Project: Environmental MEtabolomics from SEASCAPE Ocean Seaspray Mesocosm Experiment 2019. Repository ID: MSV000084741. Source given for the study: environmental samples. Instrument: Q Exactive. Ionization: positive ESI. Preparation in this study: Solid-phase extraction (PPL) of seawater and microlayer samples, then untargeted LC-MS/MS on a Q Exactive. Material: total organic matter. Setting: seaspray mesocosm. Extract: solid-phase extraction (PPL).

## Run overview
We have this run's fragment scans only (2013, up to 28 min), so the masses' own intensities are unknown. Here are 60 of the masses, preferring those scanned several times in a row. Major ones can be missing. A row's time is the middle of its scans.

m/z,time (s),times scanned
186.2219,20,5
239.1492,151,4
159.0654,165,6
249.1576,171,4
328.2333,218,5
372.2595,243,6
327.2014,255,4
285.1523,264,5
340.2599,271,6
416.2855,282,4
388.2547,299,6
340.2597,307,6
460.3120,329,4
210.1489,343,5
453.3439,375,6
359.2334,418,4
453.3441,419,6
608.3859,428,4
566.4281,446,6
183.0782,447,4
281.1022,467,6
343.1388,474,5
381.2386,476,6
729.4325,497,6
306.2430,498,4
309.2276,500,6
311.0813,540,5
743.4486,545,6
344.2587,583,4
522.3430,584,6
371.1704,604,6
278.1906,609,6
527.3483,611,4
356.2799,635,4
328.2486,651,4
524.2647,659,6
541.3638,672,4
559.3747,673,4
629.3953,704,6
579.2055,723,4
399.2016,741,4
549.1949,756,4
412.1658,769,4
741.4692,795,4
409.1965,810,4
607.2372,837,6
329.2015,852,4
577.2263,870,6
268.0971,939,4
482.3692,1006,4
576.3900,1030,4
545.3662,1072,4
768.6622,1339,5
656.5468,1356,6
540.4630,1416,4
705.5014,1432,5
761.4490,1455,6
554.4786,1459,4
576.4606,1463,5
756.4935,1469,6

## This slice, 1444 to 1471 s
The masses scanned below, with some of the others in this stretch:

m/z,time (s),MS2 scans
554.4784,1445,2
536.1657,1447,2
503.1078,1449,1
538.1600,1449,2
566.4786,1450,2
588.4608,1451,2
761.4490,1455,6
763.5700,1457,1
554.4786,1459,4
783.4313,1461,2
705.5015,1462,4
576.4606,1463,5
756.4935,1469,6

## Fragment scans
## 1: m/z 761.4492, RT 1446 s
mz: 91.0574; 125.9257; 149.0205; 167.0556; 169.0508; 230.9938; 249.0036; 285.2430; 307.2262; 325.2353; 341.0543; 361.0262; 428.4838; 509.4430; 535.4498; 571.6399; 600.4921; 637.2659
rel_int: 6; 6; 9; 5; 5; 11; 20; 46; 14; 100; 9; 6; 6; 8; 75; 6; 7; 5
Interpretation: Likely formula C37H70O12S ([M+Na]+, ion C37H70NaO12S+). A better scan would help confirm this.
Assigned peaks:
- 341.0543 = C11H17O10S+
- 325.2353 = C17H34NaO4+
- 307.2262 = C19H31O3+
- 285.2430 = C17H33O3+
- 230.9938 = C6H8NaO6S+
- 167.0556 = C5H11O6+
- 149.0205 = C6H6NaO3+
- 91.0574 = C4H11S+

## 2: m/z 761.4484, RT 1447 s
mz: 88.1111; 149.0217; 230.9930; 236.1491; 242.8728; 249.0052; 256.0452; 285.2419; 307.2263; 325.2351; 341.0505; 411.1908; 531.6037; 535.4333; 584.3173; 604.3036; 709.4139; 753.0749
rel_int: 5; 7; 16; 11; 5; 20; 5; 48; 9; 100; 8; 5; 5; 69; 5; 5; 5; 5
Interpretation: Tentatively the lipid SQDG 28:0 (C37H70O12S, [M+Na]+).
Assigned peaks:
- 535.4333 = C31H60NaO5+
- 325.2351 = C17H34NaO4+
- 307.2263 = C19H31O3+
- 285.2419 = C17H33O3+
- 149.0217 = C6H6NaO3+

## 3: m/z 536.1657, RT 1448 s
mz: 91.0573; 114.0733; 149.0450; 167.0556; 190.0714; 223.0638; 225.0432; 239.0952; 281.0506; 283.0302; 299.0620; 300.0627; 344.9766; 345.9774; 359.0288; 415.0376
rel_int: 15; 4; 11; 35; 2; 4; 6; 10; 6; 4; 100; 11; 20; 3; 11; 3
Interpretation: Likely siloxane background ion.

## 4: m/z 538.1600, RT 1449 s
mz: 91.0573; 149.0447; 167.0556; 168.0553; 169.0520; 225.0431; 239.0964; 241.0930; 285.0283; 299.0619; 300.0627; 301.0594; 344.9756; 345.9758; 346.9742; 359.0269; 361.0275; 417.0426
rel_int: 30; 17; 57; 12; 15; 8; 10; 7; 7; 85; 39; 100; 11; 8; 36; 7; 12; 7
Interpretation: Fragments with one fitting formula: 168.0553 C10H6N3+, 149.0447 C5H9O5+.

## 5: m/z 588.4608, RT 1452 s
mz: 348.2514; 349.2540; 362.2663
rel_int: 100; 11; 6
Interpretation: Likely formula C34H63NO5 ([M+Na]+, ion C34H63NNaO5+). Likely class: Carboxylic acids and derivatives.
Assigned peaks:
- 362.2663 = C20H37NNaO3+
- 348.2514 = C19H35NNaO3+

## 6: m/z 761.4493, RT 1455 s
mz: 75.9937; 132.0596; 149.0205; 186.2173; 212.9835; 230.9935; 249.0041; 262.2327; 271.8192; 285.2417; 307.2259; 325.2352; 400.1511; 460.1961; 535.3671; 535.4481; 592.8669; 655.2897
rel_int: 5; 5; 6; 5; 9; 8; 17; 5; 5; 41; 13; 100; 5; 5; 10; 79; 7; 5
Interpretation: Likely formula C37H70O12S ([M+Na]+, ion C37H70NaO12S+). A better scan would help confirm this.
Assigned peaks:
- 535.3671 = C28H55O7S+
- 325.2352 = C17H34NaO4+
- 307.2259 = C19H31O3+
- 285.2417 = C17H33O3+
- 212.9835 = C6H6NaO5S+
- 149.0205 = C6H6NaO3+

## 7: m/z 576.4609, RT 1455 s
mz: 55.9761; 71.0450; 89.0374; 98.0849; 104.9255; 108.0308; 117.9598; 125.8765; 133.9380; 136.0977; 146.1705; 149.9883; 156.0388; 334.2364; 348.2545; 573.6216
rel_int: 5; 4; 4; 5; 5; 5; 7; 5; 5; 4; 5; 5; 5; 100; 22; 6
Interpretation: Likely formula C33H63NO5 ([M+Na]+, ion C33H63NNaO5+). Likely class: Carboxylic acids and derivatives. A better scan would help confirm this.
Assigned peaks:
- 334.2364 = C18H33NNaO3+
- 136.0977 = C5H14NO3+
Ranked candidates for C33H63NO5 [M+Na]+:
- Topostin B-553, CCCCCCCCCCCCCC(CC(=O)NCC(=O)O)OC(=O)CCCCCCCCCCCC(C)C: 26%
- NAGly 15:0/16:0, CCCCCCCCCCCCCCC(=O)OC(CCCCCCCC)CCCCCCC(=O)NCC(=O)O: 24%
- CC(C)CCCCCCCCCCCC(=O)OC(CCCCCCCCCCC(C)C)CC(=O)NCC(=O)O: 7%
- CC(C)CCCCCCCCCCCC(CC(=O)NCC(=O)O)OC(=O)CCCCCCCCCCC(C)C: 5%
- none of these: 38%

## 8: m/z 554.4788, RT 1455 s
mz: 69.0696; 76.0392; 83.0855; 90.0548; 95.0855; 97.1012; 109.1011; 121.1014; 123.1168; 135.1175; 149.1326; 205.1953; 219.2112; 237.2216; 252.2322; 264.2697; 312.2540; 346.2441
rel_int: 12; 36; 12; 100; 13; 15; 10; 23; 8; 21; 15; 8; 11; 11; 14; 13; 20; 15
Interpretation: Comes out with scan 7, and together they fit one molecule, C33H63NO5, as [M+Na]+ there and [M+H]+ here. So this ion is probably C33H64NO5+.
Assigned peaks:
- 312.2540 = C18H34NO3+
- 264.2697 = C18H34N+
- 252.2322 = C16H30NO+
- 237.2216 = C16H29O+
- 219.2112 = C16H27+
- 205.1953 = C15H25+
- 149.1326 = C11H17+
- 135.1175 = C10H15+
- 123.1168 = C9H15+
- 121.1014 = C9H13+
- 109.1011 = C8H13+
- 97.1012 = C7H13+
- 95.0855 = C7H11+
- 90.0548 = C3H8NO2+
- 83.0855 = C6H11+
- 76.0392 = C2H6NO2+
- 69.0696 = C5H9+
Ranked candidates for C33H63NO5 [M+H]+:
- Topostin B-553, CCCCCCCCCCCCCC(CC(=O)NCC(=O)O)OC(=O)CCCCCCCCCCCC(C)C: 8%
- CC(C)CCCCCCCCCCCC(=O)OC(CCCCCCCCCCC(C)C)CC(=O)NCC(=O)O: 4%
- none of these: 88%

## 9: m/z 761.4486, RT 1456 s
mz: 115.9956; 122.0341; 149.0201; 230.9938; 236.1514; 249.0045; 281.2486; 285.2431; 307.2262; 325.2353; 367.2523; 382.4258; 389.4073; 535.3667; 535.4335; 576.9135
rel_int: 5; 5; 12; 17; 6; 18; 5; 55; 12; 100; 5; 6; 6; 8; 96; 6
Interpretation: Tentatively the lipid SQDG 28:0 (C37H70O12S, [M+Na]+).
Assigned peaks:
- 535.4335 = C31H60NaO5+
- 535.3667 = C28H55O7S+
- 367.2523 = C18H39O5S+
- 325.2353 = C17H34NaO4+
- 307.2262 = C19H31O3+
- 285.2431 = C17H33O3+
- 281.2486 = C18H33O2+
- 249.0045 = C6H10NaO7S+
- 230.9938 = C6H8NaO6S+
- 149.0201 = C6H6NaO3+

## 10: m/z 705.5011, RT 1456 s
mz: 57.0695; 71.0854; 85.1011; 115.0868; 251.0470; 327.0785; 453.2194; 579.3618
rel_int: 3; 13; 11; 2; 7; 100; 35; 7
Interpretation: Ion formula probably C45H70O4P+. Likely class: Organic phosphoric acids and derivatives.
Assigned peaks:
- 579.3618 = C36H52O4P+
- 453.2194 = C27H34O4P+
- 327.0785 = C18H16O4P+
- 251.0470 = C12H12O4P+
- 85.1011 = C6H13+
- 71.0854 = C5H11+
Ranked candidates for C45H69O4P [M+H]+:
- tris(2-nonylphenyl) phosphate, CCCCCCCCCc1ccccc1OP(=O)(Oc1ccccc1CCCCCCCCC)Oc1ccccc1CCCCCCCCC: 9%
- tris[2-(7-methyloctyl)phenyl] phosphate, CC(C)CCCCCCc1ccccc1OP(=O)(Oc1ccccc1CCCCCCC(C)C)Oc1ccccc1CCCCCCC(C)C: 7%
- tris(4-nonylphenyl) phosphate, CCCCCCCCCc1ccc(OP(=O)(Oc2ccc(CCCCCCCCC)cc2)Oc2ccc(CCCCCCCCC)cc2)cc1: 7%
- CCCCCCC(C)(C)c1ccc(OP(=O)(Oc2ccc(C(C)(C)CCCCCC)cc2)Oc2ccc(C(C)(C)CCCCCC)cc2)cc1 (in silico): 4%
- none of these: 73%

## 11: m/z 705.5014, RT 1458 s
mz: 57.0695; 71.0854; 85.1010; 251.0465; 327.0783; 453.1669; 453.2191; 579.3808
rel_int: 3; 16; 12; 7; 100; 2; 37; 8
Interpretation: Ion formula probably C45H70O4P+. Likely class: Organic phosphoric acids and derivatives.
Assigned peaks:
- 453.2191 = C27H34O4P+
- 327.0783 = C18H16O4P+
- 251.0465 = C12H12O4P+
- 85.1010 = C6H13+
- 71.0854 = C5H11+
Ranked candidates for C45H69O4P [M+H]+:
- tris(2-nonylphenyl) phosphate, CCCCCCCCCc1ccccc1OP(=O)(Oc1ccccc1CCCCCCCCC)Oc1ccccc1CCCCCCCCC: 9%
- tris[2-(7-methyloctyl)phenyl] phosphate, CC(C)CCCCCCc1ccccc1OP(=O)(Oc1ccccc1CCCCCCC(C)C)Oc1ccccc1CCCCCCC(C)C: 7%
- tris(4-nonylphenyl) phosphate, CCCCCCCCCc1ccc(OP(=O)(Oc2ccc(CCCCCCCCC)cc2)Oc2ccc(CCCCCCCCC)cc2)cc1: 7%
- CCCCCCC(C)(C)c1ccc(OP(=O)(Oc2ccc(C(C)(C)CCCCCC)cc2)Oc2ccc(C(C)(C)CCCCCC)cc2)cc1 (in silico): 4%
- none of these: 73%

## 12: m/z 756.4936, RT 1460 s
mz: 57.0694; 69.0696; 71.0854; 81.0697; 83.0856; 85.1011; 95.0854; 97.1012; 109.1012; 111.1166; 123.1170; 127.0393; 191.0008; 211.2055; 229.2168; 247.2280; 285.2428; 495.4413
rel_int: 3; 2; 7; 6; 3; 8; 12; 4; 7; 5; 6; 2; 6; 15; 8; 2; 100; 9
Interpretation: Likely the lipid SQDG 28:0 (C37H70O12S, [M+NH4]+).
Assigned peaks:
- 495.4413 = C31H59O4+
- 285.2428 = C17H33O3+
- 229.2168 = C14H29O2+
- 211.2055 = C14H27O+
- 191.0008 = C6H7O5S+
- 123.1170 = C9H15+
- 111.1166 = C8H15+
- 109.1012 = C8H13+
- 95.0854 = C7H11+
- 85.1011 = C6H13+
- 81.0697 = C6H9+
- 71.0854 = C5H11+

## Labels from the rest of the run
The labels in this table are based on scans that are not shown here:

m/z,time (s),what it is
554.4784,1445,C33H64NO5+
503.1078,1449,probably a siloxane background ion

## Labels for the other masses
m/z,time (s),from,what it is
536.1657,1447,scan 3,probably a siloxane background ion
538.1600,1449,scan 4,unknown
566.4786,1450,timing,probably [M+H]+ of the molecule that gives 588.4608 (C34H63NO5)
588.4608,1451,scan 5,probably C34H63NO5 [M+Na]+
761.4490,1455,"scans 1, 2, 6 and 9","tentatively SQDG 28:0, C37H70O12S [M+Na]+"
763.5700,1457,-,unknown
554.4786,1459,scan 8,probably C33H63NO5 [M+H]+
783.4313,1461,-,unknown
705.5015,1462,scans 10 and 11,tentatively C45H70O4P+
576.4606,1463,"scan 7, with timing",probably [M+Na]+ of the molecule that gives 554.4786 (C33H63NO5)
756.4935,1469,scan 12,"likely SQDG 28:0, C37H70O12S [M+NH4]+"

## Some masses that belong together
- At 1451 s, 2 masses probably come from one molecule, C34H63NO5: 588.4608 [M+Na]+ and 566.4786 [M+H]+.
- At 1459 s, 2 masses probably come from one molecule, C33H63NO5: 554.4786 [M+H]+ and 576.4606 [M+Na]+.